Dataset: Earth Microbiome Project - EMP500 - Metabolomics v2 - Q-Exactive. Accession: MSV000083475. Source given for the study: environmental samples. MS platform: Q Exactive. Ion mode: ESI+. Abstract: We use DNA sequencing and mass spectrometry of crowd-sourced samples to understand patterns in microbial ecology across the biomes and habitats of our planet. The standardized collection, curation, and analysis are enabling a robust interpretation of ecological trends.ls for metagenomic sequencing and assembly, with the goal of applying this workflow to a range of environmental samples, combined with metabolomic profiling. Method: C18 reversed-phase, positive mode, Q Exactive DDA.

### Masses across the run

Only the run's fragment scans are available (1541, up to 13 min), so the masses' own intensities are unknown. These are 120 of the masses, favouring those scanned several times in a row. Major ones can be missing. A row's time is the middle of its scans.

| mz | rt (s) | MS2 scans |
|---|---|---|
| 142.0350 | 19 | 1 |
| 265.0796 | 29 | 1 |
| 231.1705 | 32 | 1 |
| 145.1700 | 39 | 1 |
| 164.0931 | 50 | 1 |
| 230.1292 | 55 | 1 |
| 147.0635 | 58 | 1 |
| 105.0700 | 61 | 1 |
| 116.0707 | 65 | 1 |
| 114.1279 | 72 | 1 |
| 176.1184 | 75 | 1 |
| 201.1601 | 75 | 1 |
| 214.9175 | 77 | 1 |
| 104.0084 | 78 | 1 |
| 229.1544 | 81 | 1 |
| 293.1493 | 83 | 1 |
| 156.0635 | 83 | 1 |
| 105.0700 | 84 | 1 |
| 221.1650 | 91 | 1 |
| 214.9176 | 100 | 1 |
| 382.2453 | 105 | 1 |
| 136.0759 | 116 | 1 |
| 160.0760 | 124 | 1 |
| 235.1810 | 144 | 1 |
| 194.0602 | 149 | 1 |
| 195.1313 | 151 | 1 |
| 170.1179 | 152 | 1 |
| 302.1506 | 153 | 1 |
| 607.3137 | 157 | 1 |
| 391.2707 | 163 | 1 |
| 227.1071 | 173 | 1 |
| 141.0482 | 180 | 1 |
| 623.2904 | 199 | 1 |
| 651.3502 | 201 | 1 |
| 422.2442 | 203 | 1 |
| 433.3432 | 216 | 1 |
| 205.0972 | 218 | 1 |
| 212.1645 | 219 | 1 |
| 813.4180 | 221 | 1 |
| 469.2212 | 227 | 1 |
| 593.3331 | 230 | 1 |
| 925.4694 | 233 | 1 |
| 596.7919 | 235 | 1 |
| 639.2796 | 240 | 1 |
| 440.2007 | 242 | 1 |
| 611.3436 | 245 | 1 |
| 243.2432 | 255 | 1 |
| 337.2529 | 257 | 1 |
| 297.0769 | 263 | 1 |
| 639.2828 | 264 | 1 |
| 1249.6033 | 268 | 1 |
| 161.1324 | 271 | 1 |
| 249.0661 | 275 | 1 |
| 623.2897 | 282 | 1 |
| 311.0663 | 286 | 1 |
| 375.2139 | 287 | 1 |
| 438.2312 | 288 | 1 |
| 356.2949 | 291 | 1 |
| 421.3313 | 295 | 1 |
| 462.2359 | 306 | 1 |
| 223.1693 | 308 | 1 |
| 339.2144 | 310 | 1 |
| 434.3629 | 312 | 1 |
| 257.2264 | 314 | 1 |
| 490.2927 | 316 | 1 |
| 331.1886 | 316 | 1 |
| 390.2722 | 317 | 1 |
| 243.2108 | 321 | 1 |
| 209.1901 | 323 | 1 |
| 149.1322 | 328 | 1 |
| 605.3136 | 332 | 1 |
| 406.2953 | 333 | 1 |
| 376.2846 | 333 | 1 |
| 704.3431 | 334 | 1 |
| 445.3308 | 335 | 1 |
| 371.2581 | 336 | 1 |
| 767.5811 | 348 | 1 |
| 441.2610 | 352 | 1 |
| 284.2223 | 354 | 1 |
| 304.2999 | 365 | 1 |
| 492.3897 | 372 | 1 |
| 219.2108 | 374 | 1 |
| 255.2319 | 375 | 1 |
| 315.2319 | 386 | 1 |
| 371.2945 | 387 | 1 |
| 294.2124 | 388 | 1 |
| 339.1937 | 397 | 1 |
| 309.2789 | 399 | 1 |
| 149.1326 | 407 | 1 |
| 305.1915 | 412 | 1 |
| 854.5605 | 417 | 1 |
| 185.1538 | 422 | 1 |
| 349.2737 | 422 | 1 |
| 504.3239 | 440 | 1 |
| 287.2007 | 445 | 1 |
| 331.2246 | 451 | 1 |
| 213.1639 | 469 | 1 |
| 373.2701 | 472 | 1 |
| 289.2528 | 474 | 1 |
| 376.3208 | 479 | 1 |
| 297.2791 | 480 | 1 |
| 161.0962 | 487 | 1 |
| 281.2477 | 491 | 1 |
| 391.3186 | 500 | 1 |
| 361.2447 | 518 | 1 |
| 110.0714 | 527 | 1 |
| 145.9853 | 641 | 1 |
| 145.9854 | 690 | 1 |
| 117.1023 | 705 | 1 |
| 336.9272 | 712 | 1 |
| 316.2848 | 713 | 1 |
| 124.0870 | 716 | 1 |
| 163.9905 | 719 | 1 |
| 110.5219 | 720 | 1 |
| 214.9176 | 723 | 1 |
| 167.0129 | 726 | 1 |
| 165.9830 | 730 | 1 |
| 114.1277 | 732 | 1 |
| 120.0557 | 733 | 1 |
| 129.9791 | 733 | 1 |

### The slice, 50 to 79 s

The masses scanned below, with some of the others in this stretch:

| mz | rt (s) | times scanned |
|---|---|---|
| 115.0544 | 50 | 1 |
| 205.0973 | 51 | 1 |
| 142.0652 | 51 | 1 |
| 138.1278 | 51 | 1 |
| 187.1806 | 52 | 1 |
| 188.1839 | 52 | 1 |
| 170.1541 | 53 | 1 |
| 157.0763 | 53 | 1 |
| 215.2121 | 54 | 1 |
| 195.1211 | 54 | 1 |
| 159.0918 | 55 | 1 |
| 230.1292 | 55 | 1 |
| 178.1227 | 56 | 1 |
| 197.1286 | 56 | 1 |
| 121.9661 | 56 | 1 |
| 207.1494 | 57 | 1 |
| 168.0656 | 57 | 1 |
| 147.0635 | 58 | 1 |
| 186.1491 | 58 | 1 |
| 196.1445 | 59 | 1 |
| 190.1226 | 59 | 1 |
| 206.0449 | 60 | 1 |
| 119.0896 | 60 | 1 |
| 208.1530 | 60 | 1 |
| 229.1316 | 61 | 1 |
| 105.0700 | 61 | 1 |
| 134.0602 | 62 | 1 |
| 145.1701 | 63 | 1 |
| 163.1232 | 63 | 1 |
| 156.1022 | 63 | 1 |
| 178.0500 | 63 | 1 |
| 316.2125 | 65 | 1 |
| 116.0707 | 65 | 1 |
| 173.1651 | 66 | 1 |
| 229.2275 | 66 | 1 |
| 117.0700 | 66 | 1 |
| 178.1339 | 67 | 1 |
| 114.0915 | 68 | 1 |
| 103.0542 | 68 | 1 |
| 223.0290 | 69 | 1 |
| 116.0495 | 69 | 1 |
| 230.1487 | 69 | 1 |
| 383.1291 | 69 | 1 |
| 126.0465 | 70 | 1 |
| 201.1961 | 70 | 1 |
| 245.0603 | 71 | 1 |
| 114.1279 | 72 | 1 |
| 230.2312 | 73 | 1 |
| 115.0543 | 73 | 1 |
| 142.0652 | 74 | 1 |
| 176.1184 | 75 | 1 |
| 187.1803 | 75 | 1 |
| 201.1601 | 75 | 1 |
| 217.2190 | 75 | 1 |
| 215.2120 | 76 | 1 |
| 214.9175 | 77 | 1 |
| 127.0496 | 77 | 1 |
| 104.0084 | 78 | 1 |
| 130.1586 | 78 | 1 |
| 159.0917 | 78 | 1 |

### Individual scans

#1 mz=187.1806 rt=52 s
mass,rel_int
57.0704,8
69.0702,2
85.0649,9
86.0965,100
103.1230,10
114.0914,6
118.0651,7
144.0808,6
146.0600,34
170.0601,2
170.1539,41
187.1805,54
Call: Ion C10H23N2O+, likely [M+H]+ of C10H22N2O; structure open. Class: Carboximidic acids and derivatives.
Peak formulas, by exact mass:
- 187.1805: precursor
- 170.1539: C10H20NO+
- 114.0914: C6H12NO+
- 103.1230: C5H15N2+
- 86.0965: C5H12N+
- 85.0649: C5H9O+
- 57.0704: C4H9+
Candidates for C10H22N2O [M+H]+, with the chance of each:
- C5:0 Cadaverine, CCCCC(=O)NCCCCCN (in silico) (8%)
- N-(5-aminopentyl)-3-methylbutanamide, CC(C)CC(=O)NCCCCCN (in silico) (4%)
- something else (88%)

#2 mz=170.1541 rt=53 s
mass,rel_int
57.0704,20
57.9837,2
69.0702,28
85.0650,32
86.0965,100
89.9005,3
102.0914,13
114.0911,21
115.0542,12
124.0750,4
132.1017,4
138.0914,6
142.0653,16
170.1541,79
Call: Comes out with scan 1, and together they fit one molecule, C10H22N2O, as [M+H]+ there and [M+H-NH3]+ here. So this ion is probably C10H20NO+.
Peak formulas, by exact mass:
- 170.1541: precursor
- 114.0911: C6H12NO+
- 102.0914: C5H12NO+
- 86.0965: C5H12N+
- 85.0650: C5H9O+
- 69.0702: C5H9+
- 57.0704: C4H9+
Candidates for C10H21NO2 [M+H-H2O]+, with the chance of each:
- N-(4-hydroxypentyl)pentanamide, CCCCC(=O)NCCCC(C)O (17%)
- N-(3-hydroxypentyl)pentanamide, CCCCC(=O)NCCC(O)CC (4%)
- something else (79%)

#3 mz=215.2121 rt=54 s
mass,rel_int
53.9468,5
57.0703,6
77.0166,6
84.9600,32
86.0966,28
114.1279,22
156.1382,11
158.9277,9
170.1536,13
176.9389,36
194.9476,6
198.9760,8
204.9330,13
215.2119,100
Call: The ion is C12H27N2O+. This scan alone may not settle the call.

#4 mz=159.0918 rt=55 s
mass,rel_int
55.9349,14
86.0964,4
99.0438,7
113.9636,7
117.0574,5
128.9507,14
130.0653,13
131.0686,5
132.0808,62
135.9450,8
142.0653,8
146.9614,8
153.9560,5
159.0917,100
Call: The ion is C10H11N2+.
Peak formulas, by exact mass:
- 159.0917: precursor
- 142.0653: C10H8N+
- 132.0808: C9H10N+
- 130.0653: C9H8N+

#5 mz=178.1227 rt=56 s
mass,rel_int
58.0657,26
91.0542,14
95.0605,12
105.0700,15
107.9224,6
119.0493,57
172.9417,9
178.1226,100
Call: The ion is C11H16NO+.
Peak formulas, by exact mass:
- 178.1226: precursor
- 119.0493: C8H7O+
- 105.0700: C8H9+
- 91.0542: C7H7+
- 58.0657: C3H8N+
Candidates for C11H16NO [M]+, with the chance of each:
- (3-formylphenyl)methyl-trimethylazanium, C[N+](C)(C)Cc1cccc(C=O)c1 (34%)
- (2-formylphenyl)methyl-trimethylazanium, C[N+](C)(C)Cc1ccccc1C=O (27%)
- trimethyl(phenacyl)azanium, C[N+](C)(C)CC(=O)c1ccccc1 (16%)
- (4-formylphenyl)methyl-trimethylazanium, C[N+](C)(C)Cc1ccc(C=O)cc1 (4%)
- something else (19%)

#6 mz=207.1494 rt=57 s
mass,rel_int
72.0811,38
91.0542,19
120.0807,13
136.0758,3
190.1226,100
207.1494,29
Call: Ion C12H19N2O+, likely [M+H]+ of C12H18N2O; structure open. Class: Benzene and substituted derivatives.
Peak formulas, by exact mass:
- 207.1494: precursor
- 190.1226: C12H16NO+
- 120.0807: C8H10N+
- 91.0542: C7H7+
- 72.0811: C4H10N+
Candidates for C12H18N2O [M+H]+, with the chance of each:
- N-(4-aminobutyl)-2-phenylacetamide, NCCCCNC(=O)Cc1ccccc1 (in silico) (22%)
- something else (78%)

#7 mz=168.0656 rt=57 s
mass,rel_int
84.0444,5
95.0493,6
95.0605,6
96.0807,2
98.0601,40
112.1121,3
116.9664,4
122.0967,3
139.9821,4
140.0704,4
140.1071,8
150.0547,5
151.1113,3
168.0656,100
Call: Ion C8H10NO3+, likely [M+H]+ of C8H9NO3; structure open.
Peak formulas, by exact mass:
- 168.0656: precursor
- 150.0547: C8H8NO2+
- 140.0704: C7H10NO2+
- 98.0601: C5H8NO+
- 96.0807: C6H10N+
- 95.0493: C6H7O+
- 84.0444: C4H6NO+
Candidates for C8H9NO3 [M+H]+, with the chance of each:
- [5-(2-oxoethyl)-1H-pyrrol-3-yl] acetate, CC(=O)Oc1c[nH]c(CC=O)c1 (8%)
- 5-acetyl-3-amino-6-methylpyran-2-one, CC(=O)c1cc(N)c(=O)oc1C (4%)
- something else (88%)

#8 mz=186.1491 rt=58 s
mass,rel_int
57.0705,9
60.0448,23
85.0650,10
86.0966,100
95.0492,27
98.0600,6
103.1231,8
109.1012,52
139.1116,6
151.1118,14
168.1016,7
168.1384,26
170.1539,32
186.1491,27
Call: The ion is C10H20NO2+.
Peak formulas, by exact mass:
- 186.1491: precursor
- 168.1384: C10H18NO+
- 151.1118: C10H15O+
- 139.1116: C9H15O+
- 109.1012: C8H13+
- 98.0600: C5H8NO+
- 95.0492: C6H7O+
- 86.0966: C5H12N+
- 85.0650: C5H9O+
- 60.0448: C2H6NO+
- 57.0705: C4H9+

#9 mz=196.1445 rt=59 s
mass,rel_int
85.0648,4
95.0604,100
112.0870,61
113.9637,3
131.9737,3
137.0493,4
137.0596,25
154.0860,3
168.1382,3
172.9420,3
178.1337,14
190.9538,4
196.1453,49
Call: Ion C10H18N3O+, likely [M+H]+ of C10H17N3O; structure open. Class: Fatty Acyls.
Peak formulas, by exact mass:
- 196.1453: precursor
- 178.1337: C10H16N3+
- 112.0870: C5H10N3+
- 95.0604: C5H7N2+

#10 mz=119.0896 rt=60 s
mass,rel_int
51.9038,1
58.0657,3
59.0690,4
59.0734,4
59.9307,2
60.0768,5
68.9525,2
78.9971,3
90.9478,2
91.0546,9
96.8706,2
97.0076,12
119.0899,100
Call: Precursor loses C2H4O2 to 59.0690.

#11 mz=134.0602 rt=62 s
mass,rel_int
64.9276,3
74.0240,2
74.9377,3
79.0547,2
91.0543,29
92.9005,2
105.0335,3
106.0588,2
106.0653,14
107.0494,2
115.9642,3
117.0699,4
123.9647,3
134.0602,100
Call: Ion C8H8NO+, likely [M+H]+ of C8H7NO; structure open.
Peak formulas, by exact mass:
- 134.0602: precursor
- 107.0494: C7H7O+
- 106.0653: C7H8N+
- 105.0335: C7H5O+
- 91.0543: C7H7+
- 79.0547: C6H7+
Candidates for C8H7NO [M+H]+, with the chance of each:
- 2-Oxindole, O=C1Cc2ccccc2N1 (4%)
- 3,3a-dihydroindol-2-one, O=C1CC2C=CC=CC2=N1 (4%)
- 9-azatricyclo[4.3.0.02,9]nona-3,5-dien-8-one, O=C1CC2=CC=CC3C2N13 (3%)
- something else (89%)

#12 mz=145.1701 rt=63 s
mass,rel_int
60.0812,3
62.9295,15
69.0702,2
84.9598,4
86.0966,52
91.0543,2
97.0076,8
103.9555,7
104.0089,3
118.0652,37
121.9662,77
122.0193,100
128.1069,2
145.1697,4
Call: The ion is C8H21N2+. Much of the strong signal is not assigned to this ion.

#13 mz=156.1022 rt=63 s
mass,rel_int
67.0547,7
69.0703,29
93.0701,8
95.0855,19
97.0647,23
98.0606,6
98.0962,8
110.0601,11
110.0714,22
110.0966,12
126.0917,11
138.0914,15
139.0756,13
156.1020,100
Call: The ion is C8H14NO2+.
Peak formulas, by exact mass:
- 156.1020: precursor
- 139.0756: C8H11O2+
- 138.0914: C8H12NO+
- 126.0917: C7H12NO+
- 110.0966: C7H12N+
- 110.0601: C6H8NO+
- 98.0962: C6H12N+
- 98.0606: C5H8NO+
- 97.0647: C6H9O+
- 95.0855: C7H11+
- 93.0701: C7H9+
- 69.0703: C5H9+
- 67.0547: C5H7+

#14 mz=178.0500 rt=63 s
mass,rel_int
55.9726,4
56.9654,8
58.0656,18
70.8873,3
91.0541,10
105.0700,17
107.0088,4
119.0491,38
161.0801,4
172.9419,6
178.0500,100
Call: The ion is C9H8NO3+. This scan alone may not settle the call.

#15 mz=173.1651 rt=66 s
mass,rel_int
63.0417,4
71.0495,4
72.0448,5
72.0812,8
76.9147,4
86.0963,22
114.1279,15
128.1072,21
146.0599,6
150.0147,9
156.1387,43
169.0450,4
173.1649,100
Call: Ion C9H21N2O+, likely [M+H]+ of C9H20N2O; structure open.
Peak formulas, by exact mass:
- 173.1649: precursor
- 156.1387: C9H18NO+
- 128.1072: C7H14NO+
- 114.1279: C7H16N+
- 86.0963: C5H12N+
- 72.0812: C4H10N+
- 72.0448: C3H6NO+
- 71.0495: C4H7O+

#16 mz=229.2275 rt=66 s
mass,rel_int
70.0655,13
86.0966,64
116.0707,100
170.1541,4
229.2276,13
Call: The ion is C13H29N2O+. Much of the strong signal is not assigned to this ion.

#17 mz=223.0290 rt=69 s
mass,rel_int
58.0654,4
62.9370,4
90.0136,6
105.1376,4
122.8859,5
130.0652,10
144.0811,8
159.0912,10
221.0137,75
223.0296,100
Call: Unassigned.

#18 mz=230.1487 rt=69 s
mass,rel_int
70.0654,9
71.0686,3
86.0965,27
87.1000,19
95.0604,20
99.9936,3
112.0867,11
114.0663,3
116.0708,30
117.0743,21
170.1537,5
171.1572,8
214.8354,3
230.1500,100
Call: Small ions: 116.0708 C5H10NO2+, 114.0663 C4H8N3O+, 112.0867 C5H10N3+, 95.0604 C5H7N2+, 86.0965 C5H12N+, 70.0654 C4H8N+. Often a marker: 86.0965 (leucine or isoleucine immonium), 70.0654 (proline immonium); isomers are possible.

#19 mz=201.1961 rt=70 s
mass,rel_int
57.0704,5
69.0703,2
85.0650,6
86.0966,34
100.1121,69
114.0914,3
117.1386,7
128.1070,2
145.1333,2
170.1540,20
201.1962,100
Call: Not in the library, but it fragments like C5:0 Cadaverine (CCCCC(=O)NCCCCCN) offset by +14.0157 = +CH2. Formula C11H24N2O, [M+H]+. Most simply one more CH2 (methylated form or homolog), position undetermined. The link is tentative.
Peak formulas, by exact mass:
- 201.1962: precursor
- 170.1540: C10H20NO+
- 145.1333: C7H17N2O+
- 128.1070: C7H14NO+
- 117.1386: C6H17N2+
- 114.0914: C6H12NO+
- 100.1121: C6H14N+
- 86.0966: C5H12N+
- 85.0650: C5H9O+
- 69.0703: C5H9+
- 57.0704: C4H9+

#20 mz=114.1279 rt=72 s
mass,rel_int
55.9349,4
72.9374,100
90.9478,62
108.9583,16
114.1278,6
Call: Ion formula probably C7H16N+. Much of the strong signal is not assigned to this ion.

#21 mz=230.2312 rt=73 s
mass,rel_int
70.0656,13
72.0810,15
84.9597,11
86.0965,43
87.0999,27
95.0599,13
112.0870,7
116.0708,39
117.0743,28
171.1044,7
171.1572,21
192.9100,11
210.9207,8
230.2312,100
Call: The ion is C13H29N2O+. What was isolated is the M+1 isotope of that ion.

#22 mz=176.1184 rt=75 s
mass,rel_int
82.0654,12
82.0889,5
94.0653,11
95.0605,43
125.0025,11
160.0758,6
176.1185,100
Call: Ion C10H14N3+, likely [M+H]+ of C10H13N3; structure open.
Peak formulas, by exact mass:
- 176.1185: precursor
- 95.0605: C5H7N2+
- 94.0653: C6H8N+
- 82.0654: C5H8N+

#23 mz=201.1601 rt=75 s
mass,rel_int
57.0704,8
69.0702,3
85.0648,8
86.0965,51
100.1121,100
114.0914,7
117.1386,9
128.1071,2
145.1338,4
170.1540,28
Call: Ion C10H21N2O2+, likely [M+H]+ of C10H20N2O2; structure open.
Peak formulas, by exact mass:
- 145.1338: C7H17N2O+
- 117.1386: C6H17N2+
- 114.0914: C6H12NO+
- 100.1121: C6H14N+
- 86.0965: C5H12N+
- 85.0648: C5H9O+
- 57.0704: C4H9+

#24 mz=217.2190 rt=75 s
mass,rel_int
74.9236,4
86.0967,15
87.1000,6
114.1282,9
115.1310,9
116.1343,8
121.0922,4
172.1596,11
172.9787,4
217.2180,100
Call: No annotation.

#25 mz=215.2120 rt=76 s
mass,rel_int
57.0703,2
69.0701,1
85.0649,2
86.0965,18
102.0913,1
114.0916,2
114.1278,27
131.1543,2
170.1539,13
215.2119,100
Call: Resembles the [M+H]+ spectrum of a known compound (CCNCCCCCNC(C)=O, m/z 173.1648); the precursor differs by +C3H6. Ion C12H27N2O+, neutral C12H26N2O.
Peak formulas, by exact mass:
- 215.2119: precursor
- 170.1539: C10H20NO+
- 131.1543: C7H19N2+
- 114.1278: C7H16N+
- 114.0916: C6H12NO+
- 102.0913: C5H12NO+
- 86.0965: C5H12N+
- 69.0701: C5H9+

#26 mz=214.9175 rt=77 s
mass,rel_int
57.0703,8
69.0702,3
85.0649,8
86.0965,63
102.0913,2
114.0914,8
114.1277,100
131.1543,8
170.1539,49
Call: Unknown.

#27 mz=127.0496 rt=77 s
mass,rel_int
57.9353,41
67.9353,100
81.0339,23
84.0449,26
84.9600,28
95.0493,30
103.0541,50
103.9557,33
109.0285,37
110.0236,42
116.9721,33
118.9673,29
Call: Precursor loses NH3 to 110.0236, HNCO to 84.0449. Small ions: 110.0236 C5H4NO2+, 81.0339 C5H5O+.

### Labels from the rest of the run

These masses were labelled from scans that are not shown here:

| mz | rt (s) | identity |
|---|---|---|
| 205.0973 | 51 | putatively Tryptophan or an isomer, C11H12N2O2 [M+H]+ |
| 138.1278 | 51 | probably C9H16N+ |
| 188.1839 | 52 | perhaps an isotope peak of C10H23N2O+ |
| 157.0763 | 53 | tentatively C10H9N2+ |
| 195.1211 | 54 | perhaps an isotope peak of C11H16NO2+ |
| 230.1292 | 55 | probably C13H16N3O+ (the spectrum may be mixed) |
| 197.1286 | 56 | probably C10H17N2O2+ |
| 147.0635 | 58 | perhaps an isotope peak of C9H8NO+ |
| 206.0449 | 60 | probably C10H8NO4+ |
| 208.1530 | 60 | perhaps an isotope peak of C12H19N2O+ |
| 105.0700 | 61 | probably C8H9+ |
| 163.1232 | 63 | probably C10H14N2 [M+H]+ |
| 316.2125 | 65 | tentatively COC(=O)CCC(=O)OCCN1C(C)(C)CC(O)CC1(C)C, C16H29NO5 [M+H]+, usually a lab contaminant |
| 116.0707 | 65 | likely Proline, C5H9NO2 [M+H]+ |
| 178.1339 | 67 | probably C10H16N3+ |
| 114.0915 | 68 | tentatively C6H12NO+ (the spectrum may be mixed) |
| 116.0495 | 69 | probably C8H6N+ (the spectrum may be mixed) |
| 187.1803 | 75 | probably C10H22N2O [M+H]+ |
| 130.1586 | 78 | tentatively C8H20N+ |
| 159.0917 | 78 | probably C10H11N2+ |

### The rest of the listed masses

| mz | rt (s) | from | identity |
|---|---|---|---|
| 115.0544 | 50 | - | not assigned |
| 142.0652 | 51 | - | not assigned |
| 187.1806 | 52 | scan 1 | probably C10H22N2O [M+H]+ |
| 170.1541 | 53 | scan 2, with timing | probably [M+H-NH3]+ of the molecule that gives 187.1806 (C10H22N2O) |
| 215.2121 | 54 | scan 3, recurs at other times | probably C12H27N2O+ (perhaps background, or a peak's tail) |
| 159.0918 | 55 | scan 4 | C10H11N2+ |
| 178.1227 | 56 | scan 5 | C11H16NO+ |
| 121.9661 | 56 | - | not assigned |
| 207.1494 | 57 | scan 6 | probably C12H18N2O [M+H]+ |
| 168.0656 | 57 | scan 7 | probably C8H9NO3 [M+H]+ |
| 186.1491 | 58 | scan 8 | C10H20NO2+ |
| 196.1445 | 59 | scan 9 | probably C10H17N3O [M+H]+ |
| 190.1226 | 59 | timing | probably [M+H-NH3]+ of the molecule that gives 207.1494 (C12H18N2O) |
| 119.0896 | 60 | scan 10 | not assigned |
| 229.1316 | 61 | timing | probably [M+Na]+ of the molecule that gives 207.1494 (C12H18N2O) |
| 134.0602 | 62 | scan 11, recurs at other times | probably C8H7NO [M+H]+ (perhaps background, or a peak's tail) |
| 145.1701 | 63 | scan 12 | probably C8H21N2+ (the spectrum may be mixed) |
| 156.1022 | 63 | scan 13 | C8H14NO2+ |
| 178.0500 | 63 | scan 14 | probably C9H8NO3+ |
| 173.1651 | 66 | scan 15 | probably C9H20N2O [M+H]+ |
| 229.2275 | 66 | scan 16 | probably C13H29N2O+ (the spectrum may be mixed) |
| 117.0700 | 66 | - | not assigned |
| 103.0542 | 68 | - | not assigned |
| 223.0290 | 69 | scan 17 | not assigned |
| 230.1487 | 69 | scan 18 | not assigned |
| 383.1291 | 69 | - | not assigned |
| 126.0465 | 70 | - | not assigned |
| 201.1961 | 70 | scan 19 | probably C11H24N2O [M+H]+ |
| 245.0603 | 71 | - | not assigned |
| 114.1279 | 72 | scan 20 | tentatively C7H16N+ (the spectrum may be mixed) |
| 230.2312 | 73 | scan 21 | perhaps an isotope peak of C13H29N2O+ |
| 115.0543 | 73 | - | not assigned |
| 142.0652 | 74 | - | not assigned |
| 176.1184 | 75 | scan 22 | probably C10H13N3 [M+H]+ |
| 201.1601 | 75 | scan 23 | probably C10H20N2O2 [M+H]+ |
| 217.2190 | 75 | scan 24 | not assigned |
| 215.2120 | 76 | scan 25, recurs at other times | probably C12H26N2O [M+H]+ (perhaps background, or a peak's tail) |
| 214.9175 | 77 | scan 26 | not assigned |
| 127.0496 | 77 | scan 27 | not assigned |
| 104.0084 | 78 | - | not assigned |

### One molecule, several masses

- At 52 s, 2 masses probably come from one molecule, C10H22N2O: 187.1806 [M+H]+ and 170.1541 [M+H-NH3]+.
- At 57 s, 3 masses probably come from one molecule, C12H18N2O: 207.1494 [M+H]+, 229.1316 [M+Na]+ and 190.1226 [M+H-NH3]+.